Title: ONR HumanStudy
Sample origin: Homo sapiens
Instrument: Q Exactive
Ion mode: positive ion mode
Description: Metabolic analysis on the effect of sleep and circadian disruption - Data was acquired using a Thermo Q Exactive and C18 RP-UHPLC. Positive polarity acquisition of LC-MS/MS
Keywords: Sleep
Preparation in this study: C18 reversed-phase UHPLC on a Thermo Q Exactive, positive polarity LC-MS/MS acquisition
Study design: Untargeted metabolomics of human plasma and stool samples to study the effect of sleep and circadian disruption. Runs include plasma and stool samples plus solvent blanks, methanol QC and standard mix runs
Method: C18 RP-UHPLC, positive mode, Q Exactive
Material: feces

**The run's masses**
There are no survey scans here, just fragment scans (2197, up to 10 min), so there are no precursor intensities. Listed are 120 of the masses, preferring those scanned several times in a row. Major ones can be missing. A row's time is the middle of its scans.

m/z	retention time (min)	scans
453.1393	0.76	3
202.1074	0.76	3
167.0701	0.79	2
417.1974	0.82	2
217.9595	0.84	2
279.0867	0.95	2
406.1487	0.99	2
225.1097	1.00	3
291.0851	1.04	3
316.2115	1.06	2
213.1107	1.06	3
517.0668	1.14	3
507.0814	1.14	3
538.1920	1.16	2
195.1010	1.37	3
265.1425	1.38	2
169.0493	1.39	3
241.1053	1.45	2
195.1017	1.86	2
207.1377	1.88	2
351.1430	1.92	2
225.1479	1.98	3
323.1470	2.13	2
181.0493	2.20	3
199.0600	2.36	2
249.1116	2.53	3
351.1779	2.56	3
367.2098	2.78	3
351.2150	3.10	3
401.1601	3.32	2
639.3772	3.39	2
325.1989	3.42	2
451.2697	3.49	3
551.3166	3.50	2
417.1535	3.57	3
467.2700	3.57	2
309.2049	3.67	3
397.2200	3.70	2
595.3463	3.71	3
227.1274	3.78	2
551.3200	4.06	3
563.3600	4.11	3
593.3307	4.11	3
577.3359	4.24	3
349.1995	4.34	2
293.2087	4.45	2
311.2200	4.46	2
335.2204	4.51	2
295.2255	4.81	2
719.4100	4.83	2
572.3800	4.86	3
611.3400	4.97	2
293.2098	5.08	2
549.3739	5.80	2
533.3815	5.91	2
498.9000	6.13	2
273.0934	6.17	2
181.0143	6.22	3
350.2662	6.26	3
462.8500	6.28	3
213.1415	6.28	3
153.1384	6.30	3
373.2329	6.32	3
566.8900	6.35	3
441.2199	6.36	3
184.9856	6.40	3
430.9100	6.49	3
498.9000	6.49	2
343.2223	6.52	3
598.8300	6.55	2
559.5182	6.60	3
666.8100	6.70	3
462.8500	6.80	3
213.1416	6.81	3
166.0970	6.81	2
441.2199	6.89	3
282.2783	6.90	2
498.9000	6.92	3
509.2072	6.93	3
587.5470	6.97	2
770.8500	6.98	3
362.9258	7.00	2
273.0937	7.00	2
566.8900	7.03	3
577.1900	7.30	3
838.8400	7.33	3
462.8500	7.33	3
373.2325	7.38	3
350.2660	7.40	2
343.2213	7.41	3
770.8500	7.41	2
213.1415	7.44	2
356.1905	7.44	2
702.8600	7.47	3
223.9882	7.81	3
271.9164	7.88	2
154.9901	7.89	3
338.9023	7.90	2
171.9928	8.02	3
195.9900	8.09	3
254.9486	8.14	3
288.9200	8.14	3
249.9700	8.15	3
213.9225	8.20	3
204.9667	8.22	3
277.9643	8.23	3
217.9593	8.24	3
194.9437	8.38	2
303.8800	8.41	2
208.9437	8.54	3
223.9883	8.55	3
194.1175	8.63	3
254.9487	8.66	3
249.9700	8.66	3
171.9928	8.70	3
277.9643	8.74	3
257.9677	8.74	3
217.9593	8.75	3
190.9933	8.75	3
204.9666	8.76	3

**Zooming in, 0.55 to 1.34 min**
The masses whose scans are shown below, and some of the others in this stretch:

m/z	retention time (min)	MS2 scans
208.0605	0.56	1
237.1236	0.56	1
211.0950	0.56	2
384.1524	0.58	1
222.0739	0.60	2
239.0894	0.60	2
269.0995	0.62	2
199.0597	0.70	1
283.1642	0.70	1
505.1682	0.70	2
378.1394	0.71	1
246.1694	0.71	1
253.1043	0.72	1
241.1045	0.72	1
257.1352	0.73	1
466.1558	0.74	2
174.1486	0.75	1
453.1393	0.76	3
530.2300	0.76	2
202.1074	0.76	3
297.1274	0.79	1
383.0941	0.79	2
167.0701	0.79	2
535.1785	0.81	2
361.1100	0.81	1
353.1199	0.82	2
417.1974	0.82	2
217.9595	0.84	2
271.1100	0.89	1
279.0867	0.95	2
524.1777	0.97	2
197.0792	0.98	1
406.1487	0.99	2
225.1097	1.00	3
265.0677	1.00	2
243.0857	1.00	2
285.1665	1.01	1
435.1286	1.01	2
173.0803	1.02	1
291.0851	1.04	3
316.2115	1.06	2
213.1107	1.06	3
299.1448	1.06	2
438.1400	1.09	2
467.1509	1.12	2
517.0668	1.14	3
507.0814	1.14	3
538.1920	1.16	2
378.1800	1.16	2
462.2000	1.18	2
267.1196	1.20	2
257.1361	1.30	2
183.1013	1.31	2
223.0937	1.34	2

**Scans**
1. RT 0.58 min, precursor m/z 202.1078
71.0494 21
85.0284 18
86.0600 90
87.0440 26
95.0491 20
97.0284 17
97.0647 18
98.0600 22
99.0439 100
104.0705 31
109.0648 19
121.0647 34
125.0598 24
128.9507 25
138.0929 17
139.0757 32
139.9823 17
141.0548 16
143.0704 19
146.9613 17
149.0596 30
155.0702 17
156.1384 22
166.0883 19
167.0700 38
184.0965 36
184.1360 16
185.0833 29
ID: Composition C9H16NO4+; not identified further.
Peak formulas, by exact mass:
184.0965 C9H14NO3+ loss of H2O
167.0700 C9H11O3+ loss of H2O + NH3
155.0702 C8H11O3+ loss of CH5NO
149.0596 C9H9O2+ loss of 2 H2O + NH3
143.0704 C7H11O3+ loss of C2H5NO
141.0548 C7H9O3+ loss of C2H7NO
139.0757 C8H11O2+ loss of CH5NO2
125.0598 C7H9O2+ loss of C2H7NO2
121.0647 C8H9O+
109.0648 C7H9O+ loss of C2H7NO3
104.0705 C4H10NO2+ loss of C5H6O2
99.0439 C5H7O2+
98.0600 C5H8NO+
97.0647 C6H9O+
97.0284 C5H5O2+
95.0491 C6H7O+
87.0440 C4H7O2+
86.0600 C4H8NO+
85.0284 C4H5O2+
71.0494 C4H7O+

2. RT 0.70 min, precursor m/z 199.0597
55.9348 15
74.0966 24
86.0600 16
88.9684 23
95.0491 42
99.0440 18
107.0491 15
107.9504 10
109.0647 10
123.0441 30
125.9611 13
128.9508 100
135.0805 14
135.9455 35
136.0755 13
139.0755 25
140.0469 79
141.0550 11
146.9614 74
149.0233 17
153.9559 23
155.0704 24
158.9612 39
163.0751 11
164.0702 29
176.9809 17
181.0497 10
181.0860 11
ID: Likely formula C9H10O5 ([M+H]+, ion C9H11O5+). Some main peaks are unassigned, so the spectrum may be mixed.

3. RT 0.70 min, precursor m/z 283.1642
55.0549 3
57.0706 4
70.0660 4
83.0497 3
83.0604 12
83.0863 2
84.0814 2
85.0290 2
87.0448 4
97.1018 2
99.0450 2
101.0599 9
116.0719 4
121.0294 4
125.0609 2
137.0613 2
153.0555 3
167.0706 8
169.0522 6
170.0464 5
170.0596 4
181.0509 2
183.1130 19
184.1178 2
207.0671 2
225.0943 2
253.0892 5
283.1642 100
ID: Small ions: 125.0609 C7H9O2+, 116.0719 C5H10NO2+, 99.0450 C5H7O2+, 97.1018 C7H13+, 87.0448 C4H7O2+, 85.0290 C4H5O2+, 84.0814 C5H10N+, 83.0863 C6H11+, 83.0604 C4H7N2+, 70.0660 C4H8N+, 57.0706 C4H9+, 55.0549 C4H7+. Possible markers: 70.0660 (proline immonium). Candidate ion formulas, none certain: C14H23N2O4+, score 0.35.

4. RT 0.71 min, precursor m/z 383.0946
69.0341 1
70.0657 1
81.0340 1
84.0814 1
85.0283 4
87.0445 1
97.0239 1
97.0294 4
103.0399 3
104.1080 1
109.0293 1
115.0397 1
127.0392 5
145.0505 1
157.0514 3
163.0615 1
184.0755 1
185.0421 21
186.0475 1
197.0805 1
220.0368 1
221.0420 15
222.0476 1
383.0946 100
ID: Likely Benzoic acid + 1O, 2MeO, O-Hex, COc1cc(C(=O)OC2OC(CO)C(O)C(O)C2O)cc(OC)c1O or a close isomer (C15H20O10, [M+Na]+). Likely class: Tannins.
Structure candidates for C15H20O10 [M+Na]+, most likely first:
Benzoic acid + 1O, 2MeO, O-Hex, COc1cc(C(=O)OC2OC(CO)C(O)C(O)C2O)cc(OC)c1O (0.13)
Glucosyringic acid, COc1cc(C(=O)O)cc(OC)c1OC1OC(CO)C(O)C(O)C1O (0.04)
something else (0.83)
Peak formulas, by exact mass:
383.0946 precursor
221.0420 C9H10NaO5+
185.0421 C6H10NaO5+
127.0392 C6H7O3+
115.0397 C5H7O3+
103.0399 C4H7O3+
97.0294 C5H5O2+
87.0445 C4H7O2+
85.0283 C4H5O2+
81.0340 C5H5O+
69.0341 C4H5O+

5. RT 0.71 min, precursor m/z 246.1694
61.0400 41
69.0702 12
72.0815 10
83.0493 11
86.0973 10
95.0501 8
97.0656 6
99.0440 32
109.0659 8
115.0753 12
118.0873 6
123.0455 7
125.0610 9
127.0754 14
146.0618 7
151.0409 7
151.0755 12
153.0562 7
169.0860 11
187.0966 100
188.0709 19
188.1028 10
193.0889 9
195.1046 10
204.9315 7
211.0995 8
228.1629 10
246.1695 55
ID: Tentative composition C12H24NO4+.
Peak formulas, by exact mass:
246.1695 precursor
187.0966 C9H15O4+ loss of C3H9N
169.0860 C9H13O3+
151.0755 C9H11O2+
127.0754 C7H11O2+
125.0610 C7H9O2+
118.0873 C5H12NO2+
115.0753 C6H11O2+
109.0659 C7H9O+
99.0440 C5H7O2+
97.0656 C6H9O+
95.0501 C6H7O+
86.0973 C5H12N+
83.0493 C5H7O+
72.0815 C4H10N+
69.0702 C5H9+

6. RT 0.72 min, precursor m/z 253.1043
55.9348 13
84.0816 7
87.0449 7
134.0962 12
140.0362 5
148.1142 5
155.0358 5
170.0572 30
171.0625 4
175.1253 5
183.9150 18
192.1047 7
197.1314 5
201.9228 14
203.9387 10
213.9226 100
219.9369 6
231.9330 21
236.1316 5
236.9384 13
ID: Small ions: 134.0962 C9H12N+, 87.0449 C4H7O2+.

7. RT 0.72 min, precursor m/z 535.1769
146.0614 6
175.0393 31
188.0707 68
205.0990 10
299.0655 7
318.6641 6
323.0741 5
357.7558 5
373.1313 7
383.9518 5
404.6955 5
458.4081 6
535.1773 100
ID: Composition C24H32NaO12+; not identified further. This scan alone may not settle the call.

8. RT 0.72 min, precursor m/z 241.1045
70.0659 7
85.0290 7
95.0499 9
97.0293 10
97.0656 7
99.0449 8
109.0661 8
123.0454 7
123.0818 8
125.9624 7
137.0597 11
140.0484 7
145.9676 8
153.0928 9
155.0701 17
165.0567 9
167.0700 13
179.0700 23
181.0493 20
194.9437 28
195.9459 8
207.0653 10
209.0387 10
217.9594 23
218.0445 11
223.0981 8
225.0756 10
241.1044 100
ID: Small ions: 99.0449 C5H7O2+, 97.0656 C6H9O+, 85.0290 C4H5O2+.

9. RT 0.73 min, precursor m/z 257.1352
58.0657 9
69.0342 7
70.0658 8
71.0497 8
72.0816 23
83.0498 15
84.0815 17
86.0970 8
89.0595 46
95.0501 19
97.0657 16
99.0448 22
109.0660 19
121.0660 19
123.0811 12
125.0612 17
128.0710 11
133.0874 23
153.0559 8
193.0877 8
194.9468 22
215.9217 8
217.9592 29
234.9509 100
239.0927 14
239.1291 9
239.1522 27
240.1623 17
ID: Small ions: 109.0660 C7H9O+, 89.0595 C4H9O2+, 58.0657 C3H8N+. Possible markers: 89.0595 (polyethylene glycol unit).

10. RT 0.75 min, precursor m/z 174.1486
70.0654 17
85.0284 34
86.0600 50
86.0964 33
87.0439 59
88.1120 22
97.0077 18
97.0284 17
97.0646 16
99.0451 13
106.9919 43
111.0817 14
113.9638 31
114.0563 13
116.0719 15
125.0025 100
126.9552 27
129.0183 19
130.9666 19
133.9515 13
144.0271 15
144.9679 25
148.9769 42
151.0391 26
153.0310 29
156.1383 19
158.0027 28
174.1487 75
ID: Likely formula C9H19NO2 ([M+H]+, ion C9H20NO2+). Some main peaks are unassigned, so the spectrum may be mixed.

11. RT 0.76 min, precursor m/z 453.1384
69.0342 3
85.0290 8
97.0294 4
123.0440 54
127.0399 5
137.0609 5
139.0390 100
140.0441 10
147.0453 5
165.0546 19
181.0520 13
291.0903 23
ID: Likely formula C21H24O11 ([M+H]+, ion C21H25O11+). Likely class: Flavonoids.
Structure candidates for C21H24O11 [M+H]+, most likely first:
Catechin 7-O-glucopyranoside, OCC1OC(Oc2cc(O)c3c(c2)OC(c2ccc(O)c(O)c2)C(O)C3)C(O)C(O)C1O (0.50)
Catechin-5-O-glucoside, OCC1OC(Oc2cc(O)cc3c2CC(O)C(c2ccc(O)c(O)c2)O3)C(O)C(O)C1O (0.17)
Catechin 4'-O-glucopyranoside, OCC1OC(Oc2ccc(C3Oc4cc(O)cc(O)c4CC3O)cc2O)C(O)C(O)C1O (0.07)
Catechin 3'-glucoside, OCC1OC(Oc2cc(C3Oc4cc(O)cc(O)c4CC3O)ccc2O)C(O)C(O)C1O (0.05)
something else (0.21)
Peak formulas, by exact mass:
165.0546 C9H9O3+
147.0453 C9H7O2+
139.0390 C7H7O3+
137.0609 C8H9O2+
127.0399 C6H7O3+
123.0440 C7H7O2+
85.0290 C4H5O2+

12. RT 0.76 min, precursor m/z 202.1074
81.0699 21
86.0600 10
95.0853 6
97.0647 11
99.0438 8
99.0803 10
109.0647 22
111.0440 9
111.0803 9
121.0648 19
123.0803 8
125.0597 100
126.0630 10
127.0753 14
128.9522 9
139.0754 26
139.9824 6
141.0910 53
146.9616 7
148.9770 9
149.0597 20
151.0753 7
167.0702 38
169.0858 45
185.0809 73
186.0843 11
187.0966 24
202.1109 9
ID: Composition C9H16NO4+; not identified further.
Peak formulas, by exact mass:
185.0809 C9H13O4+ loss of NH3
167.0702 C9H11O3+ loss of H2O + NH3
149.0597 C9H9O2+ loss of 2 H2O + NH3
141.0910 C8H13O2+ loss of CH3NO2
139.0754 C8H11O2+ loss of CH5NO2
127.0753 C7H11O2+ loss of C2H5NO2
125.0597 C7H9O2+ loss of C2H7NO2
121.0648 C8H9O+
111.0803 C7H11O+ loss of C2H5NO3
111.0440 C6H7O2+ loss of C3H9NO2
109.0647 C7H9O+ loss of C2H7NO3
99.0803 C6H11O+
99.0438 C5H7O2+
97.0647 C6H9O+
95.0853 C7H11+
81.0699 C6H9+

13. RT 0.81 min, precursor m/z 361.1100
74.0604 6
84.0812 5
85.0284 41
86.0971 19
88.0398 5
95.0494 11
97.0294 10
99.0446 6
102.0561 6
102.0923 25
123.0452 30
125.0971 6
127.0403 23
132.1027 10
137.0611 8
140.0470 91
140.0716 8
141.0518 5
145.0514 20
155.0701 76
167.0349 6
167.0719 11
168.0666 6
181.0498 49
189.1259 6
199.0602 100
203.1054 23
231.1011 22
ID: Elutes with scan 4, and the two masses fit one molecule, C15H20O10, as [M+Na]+ there and [M+H]+ here. From this scan alone: Small ions: 140.0716 C7H10NO2+, 132.1027 C6H14NO2+, 123.0452 C7H7O2+, 102.0923 C5H12NO+, 102.0561 C4H8NO2+, 97.0294 C5H5O2+, 88.0398 C3H6NO2+, 86.0971 C5H12N+, 85.0284 C4H5O2+, 84.0812 C5H10N+, 74.0604 C3H8NO+. Possible markers: 86.0971 (leucine or isoleucine immonium).

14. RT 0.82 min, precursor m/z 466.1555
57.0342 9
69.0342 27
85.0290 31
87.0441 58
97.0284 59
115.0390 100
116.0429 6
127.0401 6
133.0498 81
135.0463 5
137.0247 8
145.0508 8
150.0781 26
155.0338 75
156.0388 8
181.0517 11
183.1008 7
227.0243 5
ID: Likely formula C18H24O13 ([M+NH4]+, ion C18H28NO13+).
Structure candidates for C18H24O13 [M+NH4]+, most likely first:
O=C(OC1OC(COC2OCC(O)(CO)C2O)C(O)C(O)C1O)c1ccc(O)c(O)c1 (0.13)
O=C(O)c1ccc(O)c(OC2OC(COC3OCC(O)(CO)C3O)C(O)C(O)C2O)c1 (in silico) (0.04)
O=C(O)c1ccc(OC2OC(COC3OCC(O)(CO)C3O)C(O)C(O)C2O)c(O)c1 (in silico) (0.04)
something else (0.79)
Peak formulas, by exact mass:
183.1008 C10H15O3+
155.0338 C7H7O4+
133.0498 C5H9O4+
127.0401 C6H7O3+
115.0390 C5H7O3+
97.0284 C5H5O2+
87.0441 C4H7O2+
85.0290 C4H5O2+
69.0342 C4H5O+
57.0342 C3H5O+

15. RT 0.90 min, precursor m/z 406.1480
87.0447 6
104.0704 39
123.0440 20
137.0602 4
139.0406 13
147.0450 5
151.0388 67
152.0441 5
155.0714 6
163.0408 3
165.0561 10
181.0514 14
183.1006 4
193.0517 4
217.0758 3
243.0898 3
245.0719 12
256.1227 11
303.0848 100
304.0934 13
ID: Likely formula C20H23NO8 ([M+H]+, ion C20H24NO8+). Likely class: Flavonoids.
Structure candidates for C20H23NO8 [M+H]+, most likely first:
O=C(O)CCCNCc1c(O)cc(O)c2c1OC(c1ccc(O)c(O)c1)C(O)C2 (in silico) (0.20)
something else (0.80)
Peak formulas, by exact mass:
303.0848 C16H15O6+
183.1006 C10H15O3+
155.0714 C8H11O3+
151.0388 C8H7O3+
147.0450 C9H7O2+
123.0440 C7H7O2+
104.0704 C4H10NO2+
87.0447 C4H7O2+

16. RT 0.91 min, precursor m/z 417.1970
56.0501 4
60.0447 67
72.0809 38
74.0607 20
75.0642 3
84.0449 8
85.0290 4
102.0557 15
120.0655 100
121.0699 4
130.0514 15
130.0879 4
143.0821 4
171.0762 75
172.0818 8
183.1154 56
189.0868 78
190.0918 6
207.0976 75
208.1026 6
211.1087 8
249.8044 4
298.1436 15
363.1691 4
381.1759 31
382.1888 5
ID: Likely formula C17H28N4O8 ([M+H]+, ion C17H29N4O8+). Likely class: Polypeptides.
Peak formulas, by exact mass:
381.1759 C17H25N4O6+ loss of 2 H2O
363.1691 C17H23N4O5+ loss of 3 H2O
211.1087 C10H15N2O3+
207.0976 C7H15N2O5+
189.0868 C7H13N2O4+
183.1154 C14H15+
171.0762 C7H11N2O3+
143.0821 C6H11N2O2+
120.0655 C4H10NO3+
102.0557 C4H8NO2+
84.0449 C4H6NO+
74.0607 C3H8NO+
72.0809 C4H10N+
60.0447 C2H6NO+
56.0501 C3H6N+

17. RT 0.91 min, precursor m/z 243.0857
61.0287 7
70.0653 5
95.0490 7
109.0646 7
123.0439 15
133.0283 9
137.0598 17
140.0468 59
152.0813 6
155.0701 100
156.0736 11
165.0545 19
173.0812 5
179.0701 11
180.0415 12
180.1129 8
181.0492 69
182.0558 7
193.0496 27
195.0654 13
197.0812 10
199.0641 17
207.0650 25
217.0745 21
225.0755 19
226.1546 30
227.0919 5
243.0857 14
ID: Likely formula C11H14O6 ([M+H]+, ion C11H15O6+). Likely class: Organooxygen compounds.
Structure candidates for C11H14O6 [M+H]+, most likely first:
2,3-dihydroxy-1-(4-hydroxy-3,5-dimethoxyphenyl)propan-1-one, COc1cc(C(=O)C(O)CO)cc(OC)c1O (0.48)
methyl 2-hydroxy-2-(4-hydroxy-3,5-dimethoxyphenyl)acetate, COC(=O)C(O)c1cc(OC)c(O)c(OC)c1 (0.04)
something else (0.48)
Peak formulas, by exact mass:
243.0857 precursor
225.0755 C11H13O5+ loss of H2O
207.0650 C11H11O4+ loss of 2 H2O
197.0812 C10H13O4+ loss of CH2O2
195.0654 C10H11O4+ loss of CH4O2
193.0496 C10H9O4+
181.0492 C9H9O4+ loss of C2H6O2
179.0701 C10H11O3+ loss of CH2O2 + H2O
173.0812 C8H13O4+ loss of C3H2O2
165.0545 C9H9O3+ loss of C2H6O3
155.0701 C8H11O3+ loss of C3H4O3
137.0598 C8H9O2+
133.0283 C8H5O2+
123.0439 C7H7O2+
109.0646 C7H9O+
95.0490 C6H7O+
61.0287 C2H5O2+

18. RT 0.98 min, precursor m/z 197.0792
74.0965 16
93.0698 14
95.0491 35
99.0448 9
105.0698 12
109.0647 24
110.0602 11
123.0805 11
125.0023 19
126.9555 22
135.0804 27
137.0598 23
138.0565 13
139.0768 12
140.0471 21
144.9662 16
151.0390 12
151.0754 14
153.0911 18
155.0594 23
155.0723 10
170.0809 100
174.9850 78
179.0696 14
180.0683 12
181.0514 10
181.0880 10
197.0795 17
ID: Composition C10H13O4+; not identified further. This scan alone may not settle the call. Some main peaks are unassigned, so the spectrum may be mixed.

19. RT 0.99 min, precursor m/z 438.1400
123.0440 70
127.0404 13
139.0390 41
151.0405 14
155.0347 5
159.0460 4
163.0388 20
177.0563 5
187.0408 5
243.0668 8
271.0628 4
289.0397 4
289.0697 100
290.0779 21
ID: Likely formula C20H20O10 ([M+NH4]+, ion C20H24NO10+).
Peak formulas, by exact mass:
289.0697 C15H13O6+
243.0668 C14H11O4+
163.0388 C9H7O3+
155.0347 C7H7O4+
139.0390 C7H7O3+
123.0440 C7H7O2+

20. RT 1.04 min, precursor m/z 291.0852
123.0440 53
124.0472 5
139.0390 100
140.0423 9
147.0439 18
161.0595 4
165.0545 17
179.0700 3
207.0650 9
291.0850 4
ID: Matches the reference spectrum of epicatechin. Formula C15H14O6, ion [M+H]+, structure Oc1cc(O)c2c(c1)OC(c1ccc(O)c(O)c1)C(O)C2. Alternative with the same formula: 3`,4,4`,5,7-Pentahydroxyflavan (Oc1cc(O)c2c(c1)OC(c1ccc(O)c(O)c1)CC2O). (Phenylpropanoids and polyketides / Flavonoids).
Peak formulas, by exact mass:
291.0850 precursor
207.0650 C11H11O4+ loss of C4H4O2
179.0700 C10H11O3+
165.0545 C9H9O3+
161.0595 C10H9O2+
147.0439 C9H7O2+
139.0390 C7H7O3+
123.0440 C7H7O2+

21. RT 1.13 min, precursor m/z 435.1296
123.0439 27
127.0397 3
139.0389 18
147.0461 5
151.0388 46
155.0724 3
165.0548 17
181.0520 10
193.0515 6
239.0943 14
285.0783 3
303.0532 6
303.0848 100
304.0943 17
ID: Likely formula C21H22O10 ([M+H]+, ion C21H23O10+).
Structure candidates for C21H22O10 [M+H]+, most likely first:
OCC1OC2(Cc3c(cc(O)c4c3OC(c3ccc(O)c(O)c3)C(O)C4)O2)C(O)C1O (0.10)
Oc1ccc(C2Oc3c(c(O)cc4c3CC3(OCC(O)C(O)C3O)O4)CC2O)cc1O (0.08)
something else (0.82)
Peak formulas, by exact mass:
303.0848 C16H15O6+
165.0548 C9H9O3+
151.0388 C8H7O3+
139.0389 C7H7O3+
123.0439 C7H7O2+

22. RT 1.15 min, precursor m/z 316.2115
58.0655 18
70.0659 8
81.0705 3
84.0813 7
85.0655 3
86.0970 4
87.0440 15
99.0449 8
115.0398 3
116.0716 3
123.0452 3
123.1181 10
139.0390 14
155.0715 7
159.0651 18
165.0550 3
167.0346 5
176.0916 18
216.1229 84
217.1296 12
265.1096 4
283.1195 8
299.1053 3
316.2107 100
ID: Likely formula C16H29NO5 ([M+H]+, ion C16H30NO5+).
Structure candidates for C16H29NO5 [M+H]+, most likely first:
COC(=O)CCC(=O)OCCN1C(C)(C)CC(O)CC1(C)C (0.38)
C=C(CC(=O)OC)OOCCN1C(C)(C)CC(O)CC1(C)C (0.23)
COC(=O)CCC(=O)OCCN1C(C)(C)CCC(O)C1(C)C (0.04)
something else (0.35)
Peak formulas, by exact mass:
316.2107 precursor
216.1229 C10H18NO4+
176.0916 C7H14NO4+
167.0346 C8H7O4+
159.0651 C7H11O4+
139.0390 C7H7O3+
123.0452 C7H7O2+
99.0449 C5H7O2+
87.0440 C4H7O2+
86.0970 C5H12N+
85.0655 C5H9O+
84.0813 C5H10N+
70.0659 C4H8N+
58.0655 C3H8N+

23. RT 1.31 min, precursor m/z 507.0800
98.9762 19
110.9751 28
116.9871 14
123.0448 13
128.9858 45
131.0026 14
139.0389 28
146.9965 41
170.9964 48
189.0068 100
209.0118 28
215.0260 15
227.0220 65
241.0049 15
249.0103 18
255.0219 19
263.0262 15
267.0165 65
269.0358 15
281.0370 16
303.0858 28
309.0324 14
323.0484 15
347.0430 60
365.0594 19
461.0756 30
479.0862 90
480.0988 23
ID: Likely metal adduct ion.

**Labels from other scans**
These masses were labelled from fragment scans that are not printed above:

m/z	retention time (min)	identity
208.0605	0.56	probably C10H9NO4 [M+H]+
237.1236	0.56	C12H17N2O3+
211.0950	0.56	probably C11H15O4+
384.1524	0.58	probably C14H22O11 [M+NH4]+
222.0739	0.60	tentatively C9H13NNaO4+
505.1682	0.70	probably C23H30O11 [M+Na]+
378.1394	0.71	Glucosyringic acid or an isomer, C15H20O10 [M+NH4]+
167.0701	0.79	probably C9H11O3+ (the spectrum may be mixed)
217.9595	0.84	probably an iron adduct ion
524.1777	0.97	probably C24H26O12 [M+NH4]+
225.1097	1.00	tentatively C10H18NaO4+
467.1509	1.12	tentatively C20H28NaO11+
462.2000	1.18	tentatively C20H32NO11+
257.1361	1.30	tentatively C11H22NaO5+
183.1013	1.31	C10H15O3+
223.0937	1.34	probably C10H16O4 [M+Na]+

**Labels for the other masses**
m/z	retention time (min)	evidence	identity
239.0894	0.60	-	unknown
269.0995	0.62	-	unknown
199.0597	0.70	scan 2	probably C9H10O5 [M+H]+ (the spectrum may be mixed)
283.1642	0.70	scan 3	unknown
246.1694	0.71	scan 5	tentatively C12H24NO4+
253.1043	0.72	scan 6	unknown
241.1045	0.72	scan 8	unknown
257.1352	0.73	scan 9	unknown
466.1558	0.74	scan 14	probably C18H24O13 [M+NH4]+
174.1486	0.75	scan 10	probably C9H19NO2 [M+H]+ (the spectrum may be mixed)
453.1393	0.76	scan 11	probably C21H24O11 [M+H]+
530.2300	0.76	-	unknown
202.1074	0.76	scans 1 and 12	C9H16NO4+
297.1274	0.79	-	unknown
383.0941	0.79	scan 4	likely Benzoic acid + 1O, 2MeO, O-Hex or an isomer, C15H20O10 [M+Na]+
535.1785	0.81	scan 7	probably C24H32NaO12+
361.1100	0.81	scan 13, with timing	probably [M+H]+ of the molecule that gives 383.0941 (likely Benzoic acid + 1O, 2MeO, O-Hex or an isomer)
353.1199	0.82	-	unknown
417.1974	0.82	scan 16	probably C17H28N4O8 [M+H]+
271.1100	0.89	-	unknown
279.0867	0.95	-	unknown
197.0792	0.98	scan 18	probably C10H13O4+ (the spectrum may be mixed)
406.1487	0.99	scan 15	probably C20H23NO8 [M+H]+
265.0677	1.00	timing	probably [M+Na]+ of the molecule that gives 243.0857 (C11H14O6)
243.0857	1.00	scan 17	probably C11H14O6 [M+H]+
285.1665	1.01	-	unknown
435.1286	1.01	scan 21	probably C21H22O10 [M+H]+
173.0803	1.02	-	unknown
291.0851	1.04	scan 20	putatively epicatechin or an isomer, C15H14O6 [M+H]+
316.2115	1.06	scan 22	probably C16H29NO5 [M+H]+
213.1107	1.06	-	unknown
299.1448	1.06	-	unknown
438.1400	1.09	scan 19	probably C20H20O10 [M+NH4]+
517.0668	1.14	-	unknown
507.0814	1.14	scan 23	probably a metal adduct ion
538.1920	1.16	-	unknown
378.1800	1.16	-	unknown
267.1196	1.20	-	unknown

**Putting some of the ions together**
- At 0.79 min, 2 masses probably come from one molecule, likely Benzoic acid + 1O, 2MeO, O-Hex or an isomer (C15H20O10): 383.0941 [M+Na]+ and 361.1100 [M+H]+.
- At 1.00 min, 2 masses probably come from one molecule, C11H14O6: 243.0857 [M+H]+ and 265.0677 [M+Na]+.